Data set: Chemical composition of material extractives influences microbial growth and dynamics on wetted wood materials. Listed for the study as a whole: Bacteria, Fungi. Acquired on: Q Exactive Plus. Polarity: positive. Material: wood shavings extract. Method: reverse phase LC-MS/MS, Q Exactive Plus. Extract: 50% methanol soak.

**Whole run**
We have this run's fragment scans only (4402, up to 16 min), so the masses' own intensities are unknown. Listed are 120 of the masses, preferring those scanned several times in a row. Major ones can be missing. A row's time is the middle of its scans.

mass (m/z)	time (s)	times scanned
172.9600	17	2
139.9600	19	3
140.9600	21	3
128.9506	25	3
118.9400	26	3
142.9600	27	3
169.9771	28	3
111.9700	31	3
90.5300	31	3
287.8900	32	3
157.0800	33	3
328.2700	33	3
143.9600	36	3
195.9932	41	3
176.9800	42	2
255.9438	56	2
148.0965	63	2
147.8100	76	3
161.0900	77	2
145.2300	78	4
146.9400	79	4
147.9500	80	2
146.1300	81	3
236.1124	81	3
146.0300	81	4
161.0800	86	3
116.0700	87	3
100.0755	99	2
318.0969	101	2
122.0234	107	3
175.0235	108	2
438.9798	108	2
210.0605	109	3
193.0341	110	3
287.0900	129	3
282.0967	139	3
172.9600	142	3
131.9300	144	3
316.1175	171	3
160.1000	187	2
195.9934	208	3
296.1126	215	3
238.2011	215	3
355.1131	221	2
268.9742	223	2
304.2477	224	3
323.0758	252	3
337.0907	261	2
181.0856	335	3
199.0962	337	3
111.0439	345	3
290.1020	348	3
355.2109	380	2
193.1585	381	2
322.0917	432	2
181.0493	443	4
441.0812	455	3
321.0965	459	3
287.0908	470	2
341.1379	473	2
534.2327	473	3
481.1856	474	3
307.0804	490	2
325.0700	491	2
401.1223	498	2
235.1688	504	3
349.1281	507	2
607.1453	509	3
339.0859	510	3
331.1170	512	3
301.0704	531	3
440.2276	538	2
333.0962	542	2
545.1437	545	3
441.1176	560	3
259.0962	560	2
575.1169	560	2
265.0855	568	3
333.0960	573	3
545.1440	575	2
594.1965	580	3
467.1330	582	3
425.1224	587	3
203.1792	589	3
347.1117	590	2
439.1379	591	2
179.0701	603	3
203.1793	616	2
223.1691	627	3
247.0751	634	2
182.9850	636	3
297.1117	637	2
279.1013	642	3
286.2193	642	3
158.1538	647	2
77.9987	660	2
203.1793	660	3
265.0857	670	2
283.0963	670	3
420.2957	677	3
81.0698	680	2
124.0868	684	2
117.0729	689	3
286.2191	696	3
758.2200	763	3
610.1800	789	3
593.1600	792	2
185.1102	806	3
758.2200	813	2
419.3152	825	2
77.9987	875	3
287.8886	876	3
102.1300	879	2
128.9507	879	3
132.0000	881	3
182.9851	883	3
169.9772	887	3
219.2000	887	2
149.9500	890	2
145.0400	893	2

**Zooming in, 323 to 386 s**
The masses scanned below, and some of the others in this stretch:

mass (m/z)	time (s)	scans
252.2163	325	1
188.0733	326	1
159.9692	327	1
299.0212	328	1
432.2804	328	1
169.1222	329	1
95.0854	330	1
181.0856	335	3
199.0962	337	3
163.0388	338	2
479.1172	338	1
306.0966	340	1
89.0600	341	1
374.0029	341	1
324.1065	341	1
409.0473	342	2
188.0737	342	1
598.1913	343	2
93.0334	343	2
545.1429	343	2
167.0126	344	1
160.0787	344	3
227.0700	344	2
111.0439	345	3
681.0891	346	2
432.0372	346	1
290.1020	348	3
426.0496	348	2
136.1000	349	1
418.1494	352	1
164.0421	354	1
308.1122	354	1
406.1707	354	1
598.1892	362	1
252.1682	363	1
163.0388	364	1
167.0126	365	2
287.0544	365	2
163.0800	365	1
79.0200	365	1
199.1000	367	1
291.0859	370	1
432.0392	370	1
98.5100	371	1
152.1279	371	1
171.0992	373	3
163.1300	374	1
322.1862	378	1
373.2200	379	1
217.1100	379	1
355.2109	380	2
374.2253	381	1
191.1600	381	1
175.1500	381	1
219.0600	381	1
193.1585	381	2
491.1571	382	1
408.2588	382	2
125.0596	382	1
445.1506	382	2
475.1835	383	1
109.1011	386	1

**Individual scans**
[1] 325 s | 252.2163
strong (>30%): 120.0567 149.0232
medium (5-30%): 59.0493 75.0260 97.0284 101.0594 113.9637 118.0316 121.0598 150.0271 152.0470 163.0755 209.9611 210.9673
Formula: undetermined. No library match.

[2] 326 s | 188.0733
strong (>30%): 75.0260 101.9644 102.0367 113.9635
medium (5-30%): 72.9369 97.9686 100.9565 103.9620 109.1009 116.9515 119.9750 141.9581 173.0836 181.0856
Small ions: 109.1009 C8H13+. Formula: undetermined. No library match.

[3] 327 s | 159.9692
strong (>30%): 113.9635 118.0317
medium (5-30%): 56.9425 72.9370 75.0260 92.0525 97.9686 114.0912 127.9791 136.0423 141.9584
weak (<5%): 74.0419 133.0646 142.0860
Reads as inorganic or metal-containing ion. Confidence 0.80.

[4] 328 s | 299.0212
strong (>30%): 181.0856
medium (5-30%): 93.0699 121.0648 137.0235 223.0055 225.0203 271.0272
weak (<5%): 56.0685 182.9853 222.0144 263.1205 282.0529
Losses from the precursor: CO to 271.0272. Small ions: 121.0648 C8H9O+, 93.0699 C7H9+. Formula: undetermined. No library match.

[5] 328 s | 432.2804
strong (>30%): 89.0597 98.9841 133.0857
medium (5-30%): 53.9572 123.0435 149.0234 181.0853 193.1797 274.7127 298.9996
Likely Nonaethylene glycol, OCCOCCOCCOCCOCCOCCOCCOCCOCCO (C18H38O10, [M+NH4]+). Confidence 0.86.
Candidates for C18H38O10 [M+NH4]+, with the chance of each:
Nonaethylene glycol, OCCOCCOCCOCCOCCOCCOCCOCCOCCO, p=0.86
other, p=0.14
Assigned peaks:
89.0597 C4H9O2+ from *CCOCCO
123.0435 C7H7O2+
133.0857 C6H13O3+ from *CCOCCOCCO
149.0234 C8H5O3+
181.0853 C10H13O3+

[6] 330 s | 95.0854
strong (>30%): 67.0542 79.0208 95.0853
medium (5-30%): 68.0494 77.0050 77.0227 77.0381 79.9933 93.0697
The ion is C7H11+. Possibly formed in the source.

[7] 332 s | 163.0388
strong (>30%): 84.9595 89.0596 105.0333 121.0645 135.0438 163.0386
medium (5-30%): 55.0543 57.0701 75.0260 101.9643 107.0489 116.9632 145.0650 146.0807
The ion is C9H7O3+.

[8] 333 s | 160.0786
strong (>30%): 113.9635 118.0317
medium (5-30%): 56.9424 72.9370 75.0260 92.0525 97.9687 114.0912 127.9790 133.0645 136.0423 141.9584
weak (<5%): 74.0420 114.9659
Losses from the precursor: C3H6 to 118.0317. Small ions: 114.0912 C6H12NO+. Formula: undetermined. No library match.

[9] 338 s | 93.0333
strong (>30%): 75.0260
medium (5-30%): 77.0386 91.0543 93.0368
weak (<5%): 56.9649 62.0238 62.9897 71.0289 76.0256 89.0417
Tentative composition C6H5O+. Another ion of the same compound would help confirm this.

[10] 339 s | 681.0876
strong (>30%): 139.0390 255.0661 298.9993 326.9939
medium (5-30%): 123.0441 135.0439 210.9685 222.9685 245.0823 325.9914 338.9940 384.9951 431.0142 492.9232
Small ions: 139.0390 C7H7O3+, 123.0441 C7H7O2+. Formula: undetermined. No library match.

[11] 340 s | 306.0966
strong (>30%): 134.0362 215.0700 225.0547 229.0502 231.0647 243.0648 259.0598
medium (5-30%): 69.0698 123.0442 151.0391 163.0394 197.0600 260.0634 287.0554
Likely formula C15H12O6 ([M+NH4]+, ion C15H16NO6+). Confidence 1.00.
Candidates for C15H12O6 [M+NH4]+, with the chance of each:
Fustin, O=C1c2ccc(O)cc2OC(c2ccc(O)c(O)c2)C1O, p=0.16
O=C(O)C(=Cc1ccc(O)c(O)c1)c1cc(O)cc(O)c1, p=0.07
other, p=0.77
Assigned peaks:
69.0698 C5H9+
123.0442 C7H7O2+
134.0362 C8H6O2+•
151.0391 C8H7O3+
163.0394 C9H7O3+
197.0600 C13H9O2+
215.0700 C13H11O3+ (C2H5NO3 lost)
225.0547 C14H9O3+
229.0502 C13H9O4+ (C2H7NO2 lost)
231.0647 C13H11O4+ (C2H5NO2 lost)
243.0648 C14H11O4+ (CH5NO2 lost)
259.0598 C14H11O5+ (CH5NO lost)

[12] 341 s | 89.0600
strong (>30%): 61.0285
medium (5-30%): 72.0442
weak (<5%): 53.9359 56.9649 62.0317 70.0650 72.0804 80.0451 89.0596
The ion is C4H9O2+. Possibly formed in the source. Confidence 0.91.
Assigned peaks:
61.0285 C2H5O2+ (C2H4 lost)
89.0596 C4H9O2+ precursor

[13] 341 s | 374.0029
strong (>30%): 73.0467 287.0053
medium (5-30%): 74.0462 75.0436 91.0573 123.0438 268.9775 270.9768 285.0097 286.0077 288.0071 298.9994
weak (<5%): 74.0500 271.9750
Reads as siloxane background ion. Confidence 0.95.

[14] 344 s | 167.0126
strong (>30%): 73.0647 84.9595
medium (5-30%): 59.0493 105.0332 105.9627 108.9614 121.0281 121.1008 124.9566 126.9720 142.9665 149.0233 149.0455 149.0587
Small ions: 59.0493 C3H7O+. Formula: undetermined. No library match.

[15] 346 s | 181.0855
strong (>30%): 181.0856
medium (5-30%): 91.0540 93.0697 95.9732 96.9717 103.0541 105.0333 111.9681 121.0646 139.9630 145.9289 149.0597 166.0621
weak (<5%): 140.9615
The ion is C10H13O3+. Confidence 0.98.
Assigned peaks:
91.0540 C7H7+ (C3H6O3 lost)
93.0697 C7H9+ (C3H4O3 lost)
103.0541 C8H7+ (C2H6O3 lost)
105.0333 C7H5O+ (C3H8O2 lost)
121.0646 C8H9O+ (C2H4O2 lost)
149.0597 C9H9O2+ (CH4O lost)
166.0621 C9H10O3+•
181.0856 C10H13O3+ precursor

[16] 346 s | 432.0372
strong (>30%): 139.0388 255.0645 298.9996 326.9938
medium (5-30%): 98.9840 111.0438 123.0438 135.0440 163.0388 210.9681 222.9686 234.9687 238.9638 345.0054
Small ions: 139.0388 C7H7O3+, 123.0438 C7H7O2+, 111.0438 C6H7O2+. Tentative formulas, best first: C11H18N3O11S2+ 0.44. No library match.

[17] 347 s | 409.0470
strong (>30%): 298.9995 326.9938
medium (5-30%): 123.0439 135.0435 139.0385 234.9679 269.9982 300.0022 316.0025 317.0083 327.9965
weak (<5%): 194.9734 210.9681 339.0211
Small ions: 139.0385 C7H7O3+, 123.0439 C7H7O2+. Formula: undetermined. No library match.

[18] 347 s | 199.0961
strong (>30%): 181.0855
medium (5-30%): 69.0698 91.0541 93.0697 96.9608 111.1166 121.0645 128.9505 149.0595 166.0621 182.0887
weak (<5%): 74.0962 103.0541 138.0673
Likely formula C10H14O4 ([M+H]+, ion C10H15O4+). Confidence 0.99.
Assigned peaks:
69.0698 C5H9+
91.0541 C7H7+
93.0697 C7H9+
111.1166 C8H15+ (C2O4 lost)
121.0645 C8H9O+ (C2H6O3 lost)
149.0595 C9H9O2+
166.0621 C9H10O3+•
181.0855 C10H13O3+ (H2O lost)

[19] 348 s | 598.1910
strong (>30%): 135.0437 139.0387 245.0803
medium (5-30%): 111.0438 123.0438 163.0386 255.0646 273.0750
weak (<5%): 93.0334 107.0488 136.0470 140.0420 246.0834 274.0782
Likely formula C30H28O12 ([M+NH4]+, ion C30H32NO12+). Confidence 0.95.
Assigned peaks:
111.0438 C6H7O2+
123.0438 C7H7O2+
135.0437 C8H7O2+
139.0387 C7H7O3+
163.0386 C9H7O3+
245.0803 C14H13O4+
255.0646 C15H11O4+
273.0750 C15H13O5+

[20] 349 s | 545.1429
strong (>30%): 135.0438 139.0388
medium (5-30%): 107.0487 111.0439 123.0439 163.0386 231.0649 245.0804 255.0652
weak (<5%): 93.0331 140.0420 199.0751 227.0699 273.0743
Comes out with scan 19, and together they fit one molecule, C30H28O12, as [M+NH4]+ there and [M+H-2H2O]+ here. That would make the ion C30H25O10+.
Candidates for C15H12O5 [2M+H]+, with the chance of each:
2',4',7-trihydroxyisoflavanone, O=C1c2ccc(O)cc2OCC1c1ccc(O)cc1O, p=0.10
3',4',7-trihydroxyisoflavanone, O=C1c2ccc(O)cc2OCC1c1ccc(O)c(O)c1, p=0.05
other, p=0.85
Assigned peaks:
93.0331 C6H5O+
107.0487 C7H7O+
111.0439 C6H7O2+
123.0439 C7H7O2+
135.0438 C8H7O2+
139.0388 C7H7O3+
163.0386 C9H7O3+
199.0751 C13H11O2+
227.0699 C14H11O3+
231.0649 C13H11O4+
245.0804 C14H13O4+
255.0652 C15H11O4+

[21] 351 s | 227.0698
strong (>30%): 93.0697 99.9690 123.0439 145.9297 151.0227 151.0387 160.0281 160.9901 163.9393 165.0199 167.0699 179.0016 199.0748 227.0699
Likely formula C14H10O3 ([M+H]+, ion C14H11O3+). Much of the strong signal is not assigned to this ion.

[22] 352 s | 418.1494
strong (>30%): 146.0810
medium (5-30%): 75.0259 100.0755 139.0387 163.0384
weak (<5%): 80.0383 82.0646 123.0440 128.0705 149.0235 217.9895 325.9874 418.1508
Likely formula C21H23NO8 ([M+H]+, ion C21H24NO8+). This scan alone may not settle the call. Confidence 0.89.
Candidates for C21H23NO8 [M+H]+, with the chance of each:
O=C(O)C1CCCN1Cc1c(O)cc(O)c2c1OC(c1ccc(O)c(O)c1)C(O)C2 (in silico), p=0.15
other, p=0.85
Assigned peaks:
100.0755 C5H10NO+
139.0387 C7H7O3+
146.0810 C6H12NO3+
163.0384 C9H7O3+
418.1508 C21H24NO8+ precursor

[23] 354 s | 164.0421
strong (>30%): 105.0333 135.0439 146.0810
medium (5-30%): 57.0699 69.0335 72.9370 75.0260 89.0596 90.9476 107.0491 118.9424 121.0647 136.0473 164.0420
Small ions: 69.0335 C4H5O+. Formula: undetermined. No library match.

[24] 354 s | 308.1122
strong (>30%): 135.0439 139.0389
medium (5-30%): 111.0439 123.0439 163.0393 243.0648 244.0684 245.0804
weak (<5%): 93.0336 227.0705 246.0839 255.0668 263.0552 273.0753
Likely formula C15H14O6 ([M+NH4]+, ion C15H18NO6+). Confidence 0.98.
Candidates for C15H14O6 [M+NH4]+, with the chance of each:
O=C(O)C(Cc1ccc(O)c(O)c1)c1ccc(O)c(O)c1 (in silico), p=0.12
3,4,2',4',alpha-Pentahydroxydihydrochalcone, O=C(c1ccc(O)cc1O)C(O)Cc1ccc(O)c(O)c1, p=0.03
2-(3,4-dihydroxyphenyl)-3,4-dihydro-2H-chromene-3,4,8-triol, Oc1ccc(C2Oc3c(O)cccc3C(O)C2O)cc1O, p=0.03
other, p=0.82
Assigned peaks:
111.0439 C6H7O2+
123.0439 C7H7O2+
135.0439 C8H7O2+
139.0389 C7H7O3+
163.0393 C9H7O3+
243.0648 C14H11O4+
245.0804 C14H13O4+ (CH5NO2 lost)

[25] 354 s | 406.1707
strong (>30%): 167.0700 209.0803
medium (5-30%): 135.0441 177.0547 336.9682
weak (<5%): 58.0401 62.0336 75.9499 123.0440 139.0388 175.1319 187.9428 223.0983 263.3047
Likely formula C17H24O10 ([M+NH4]+, ion C17H28NO10+). Confidence 0.91.
Candidates for C17H24O10 [M+NH4]+, with the chance of each:
COc1cc(CCC(=O)O)cc(OC)c1OC1OC(CO)C(O)C(O)C1O (in silico), p=0.16
COc1cc(CCC(=O)OC2OC(CO)C(O)C(O)C2O)cc(OC)c1O (in silico), p=0.03
other, p=0.81
Assigned peaks:
123.0440 C7H7O2+
135.0441 C8H7O2+
139.0388 C7H7O3+
167.0700 C9H11O3+
177.0547 C10H9O3+
209.0803 C11H13O4+

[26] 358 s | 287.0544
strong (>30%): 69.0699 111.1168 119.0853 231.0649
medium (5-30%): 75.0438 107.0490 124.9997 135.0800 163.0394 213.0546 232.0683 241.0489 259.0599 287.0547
Tentative composition C15H11O6+.

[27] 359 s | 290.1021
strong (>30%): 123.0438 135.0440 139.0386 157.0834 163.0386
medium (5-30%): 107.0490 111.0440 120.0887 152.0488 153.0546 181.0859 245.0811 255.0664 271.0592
The ion is C15H16NO5+. Confidence 1.00.
Assigned peaks:
107.0490 C7H7O+
111.0440 C6H7O2+
123.0438 C7H7O2+
135.0440 C8H7O2+
139.0386 C7H7O3+
152.0488 C11H6N+
153.0546 C8H9O3+
163.0386 C9H7O3+
181.0859 C10H13O3+
245.0811 C14H13O4+ (CH3NO lost)

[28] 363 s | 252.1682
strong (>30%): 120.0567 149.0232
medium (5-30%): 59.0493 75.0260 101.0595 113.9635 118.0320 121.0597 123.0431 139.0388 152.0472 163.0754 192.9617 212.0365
Small ions: 101.0595 C5H9O2+, 59.0493 C3H7O+. Formula: undetermined. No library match.

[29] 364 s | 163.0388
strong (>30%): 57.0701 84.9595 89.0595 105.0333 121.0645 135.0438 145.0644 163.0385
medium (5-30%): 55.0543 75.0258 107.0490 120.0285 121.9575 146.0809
The ion is C9H7O3+.

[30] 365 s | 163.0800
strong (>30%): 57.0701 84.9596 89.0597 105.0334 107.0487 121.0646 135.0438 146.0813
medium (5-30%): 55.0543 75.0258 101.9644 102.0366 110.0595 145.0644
Small ions: 89.0597 C4H9O2+, 57.0701 C4H9+, 55.0543 C4H7+. Possible markers: 89.0597 (polyethylene glycol unit). Formula: undetermined. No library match.

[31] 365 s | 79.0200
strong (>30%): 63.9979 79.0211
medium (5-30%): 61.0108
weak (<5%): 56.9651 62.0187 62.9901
The ion is C2H7OS+. Confidence 0.91.
Candidates for C2H6OS [M+H]+, with the chance of each:
Dimethyl sulfoxide, C[S+](C)[O-], p=0.15
2-Mercaptoethanol, OCCS, p=0.07
methylsulfanyloxymethane, COSC, p=0.04
C=S(C)O, p=0.04
1-sulfanylethanol, CC(O)S, p=0.04
other, p=0.66
Assigned peaks:
61.0108 C2H5S+ (H2O lost)
79.0211 C2H7OS+ precursor

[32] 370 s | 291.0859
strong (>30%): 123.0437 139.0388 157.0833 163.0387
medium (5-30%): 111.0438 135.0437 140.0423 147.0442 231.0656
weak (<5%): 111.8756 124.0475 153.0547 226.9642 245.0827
Likely formula C15H14O6 ([M+H]+, ion C15H15O6+). Confidence 0.98.
Assigned peaks:
111.0438 C6H7O2+
123.0437 C7H7O2+
135.0437 C8H7O2+
139.0388 C7H7O3+
147.0442 C9H7O2+
153.0547 C8H9O3+
163.0387 C9H7O3+
231.0656 C13H11O4+ (C2H4O2 lost)

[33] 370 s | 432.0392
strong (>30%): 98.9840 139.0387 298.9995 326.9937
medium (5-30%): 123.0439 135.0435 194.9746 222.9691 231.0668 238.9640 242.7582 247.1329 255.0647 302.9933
Small ions: 139.0387 C7H7O3+, 123.0439 C7H7O2+. Formula: undetermined. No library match.

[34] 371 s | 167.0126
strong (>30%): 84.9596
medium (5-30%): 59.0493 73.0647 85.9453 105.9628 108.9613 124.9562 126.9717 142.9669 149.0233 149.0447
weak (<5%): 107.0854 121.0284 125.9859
Small ions: 59.0493 C3H7O+. Formula: undetermined. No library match.

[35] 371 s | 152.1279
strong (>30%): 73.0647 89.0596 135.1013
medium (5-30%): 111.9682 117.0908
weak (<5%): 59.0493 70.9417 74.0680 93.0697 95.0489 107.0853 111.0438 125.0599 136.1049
[M+NH4]+ of C6H14O3; best candidate, uncertain: 2-(2-Ethoxyethoxy)ethanol, CCOCCOCCO. Confidence 0.50. Class: Organooxygen compounds.
Candidates for C6H14O3 [M+NH4]+, with the chance of each:
2-(2-Ethoxyethoxy)ethanol, CCOCCOCCO, p=0.50
other, p=0.50
Assigned peaks:
73.0647 C4H9O+
89.0596 C4H9O2+
117.0908 C6H13O2+ (H2O + NH3 lost)
135.1013 C6H15O3+ (NH3 lost)

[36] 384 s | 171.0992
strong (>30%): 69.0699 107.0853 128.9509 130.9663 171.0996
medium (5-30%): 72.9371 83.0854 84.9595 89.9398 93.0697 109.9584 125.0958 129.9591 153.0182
Formula: undetermined. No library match.

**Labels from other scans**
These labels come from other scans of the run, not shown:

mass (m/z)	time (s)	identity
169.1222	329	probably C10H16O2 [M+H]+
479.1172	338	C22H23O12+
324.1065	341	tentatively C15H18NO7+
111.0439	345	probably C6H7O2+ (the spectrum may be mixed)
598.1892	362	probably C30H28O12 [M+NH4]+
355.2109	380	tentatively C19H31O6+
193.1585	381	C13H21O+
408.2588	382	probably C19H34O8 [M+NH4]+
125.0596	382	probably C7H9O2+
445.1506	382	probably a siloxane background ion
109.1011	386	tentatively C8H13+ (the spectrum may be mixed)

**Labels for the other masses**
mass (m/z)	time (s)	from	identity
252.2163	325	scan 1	unknown
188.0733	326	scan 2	unknown
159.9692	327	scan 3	probably an inorganic or metal-containing ion
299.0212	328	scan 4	unknown
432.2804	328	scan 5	likely Nonaethylene glycol, C18H38O10 [M+NH4]+, usually a lab contaminant
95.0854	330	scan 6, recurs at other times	probably C7H11+ (perhaps background, or a peak's tail)
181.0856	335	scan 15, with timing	probably [M+H-H2O]+ of the molecule that gives 199.0962 (C10H14O4)
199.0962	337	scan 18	probably C10H14O4 [M+H]+
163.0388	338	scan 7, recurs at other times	probably C9H7O3+ (perhaps background, or a peak's tail)
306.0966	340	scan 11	probably C15H12O6 [M+NH4]+
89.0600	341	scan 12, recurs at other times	C4H9O2+ (perhaps background, or a peak's tail)
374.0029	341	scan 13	probably a siloxane background ion
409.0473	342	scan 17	unknown
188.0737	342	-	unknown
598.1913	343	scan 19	probably C30H28O12 [M+NH4]+
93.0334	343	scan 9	tentatively C6H5O+
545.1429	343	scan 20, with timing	probably [M+H-2H2O]+ of the molecule that gives 598.1913 (C30H28O12)
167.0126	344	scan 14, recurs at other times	unknown (perhaps background, or a peak's tail)
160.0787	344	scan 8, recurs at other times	unknown (perhaps background, or a peak's tail)
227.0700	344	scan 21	probably C14H10O3 [M+H]+ (the spectrum may be mixed)
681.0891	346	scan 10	unknown
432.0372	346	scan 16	unknown
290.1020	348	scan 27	C15H16NO5+
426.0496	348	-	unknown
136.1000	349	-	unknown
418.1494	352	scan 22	probably C21H23NO8 [M+H]+
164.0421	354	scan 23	unknown
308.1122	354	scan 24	probably C15H14O6 [M+NH4]+
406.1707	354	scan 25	probably C17H24O10 [M+NH4]+
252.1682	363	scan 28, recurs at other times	unknown (perhaps background, or a peak's tail)
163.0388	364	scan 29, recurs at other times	probably C9H7O3+ (perhaps background, or a peak's tail)
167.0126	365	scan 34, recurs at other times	unknown (perhaps background, or a peak's tail)
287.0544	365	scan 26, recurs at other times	tentatively C15H11O6+ (perhaps background, or a peak's tail)
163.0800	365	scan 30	unknown
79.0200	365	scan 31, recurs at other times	C2H7OS+ (perhaps background, or a peak's tail)
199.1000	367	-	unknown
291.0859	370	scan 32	probably C15H14O6 [M+H]+
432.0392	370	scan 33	unknown
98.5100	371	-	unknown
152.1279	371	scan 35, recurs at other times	tentatively 2-(2-Ethoxyethoxy)ethanol, C6H14O3 [M+NH4]+, usually a lab contaminant (perhaps background, or a peak's tail)
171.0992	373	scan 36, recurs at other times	unknown (perhaps background, or a peak's tail)
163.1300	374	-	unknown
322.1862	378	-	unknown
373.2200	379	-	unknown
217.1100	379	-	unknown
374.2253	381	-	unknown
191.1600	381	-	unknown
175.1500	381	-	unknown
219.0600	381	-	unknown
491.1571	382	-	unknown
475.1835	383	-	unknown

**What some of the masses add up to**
- At 337 s, 2 masses probably come from one molecule, C10H14O4: 199.0962 [M+H]+ and 181.0856 [M+H-H2O]+.
- At 343 s, 2 masses probably come from one molecule, C30H28O12: 598.1913 [M+NH4]+ and 545.1429 [M+H-2H2O]+.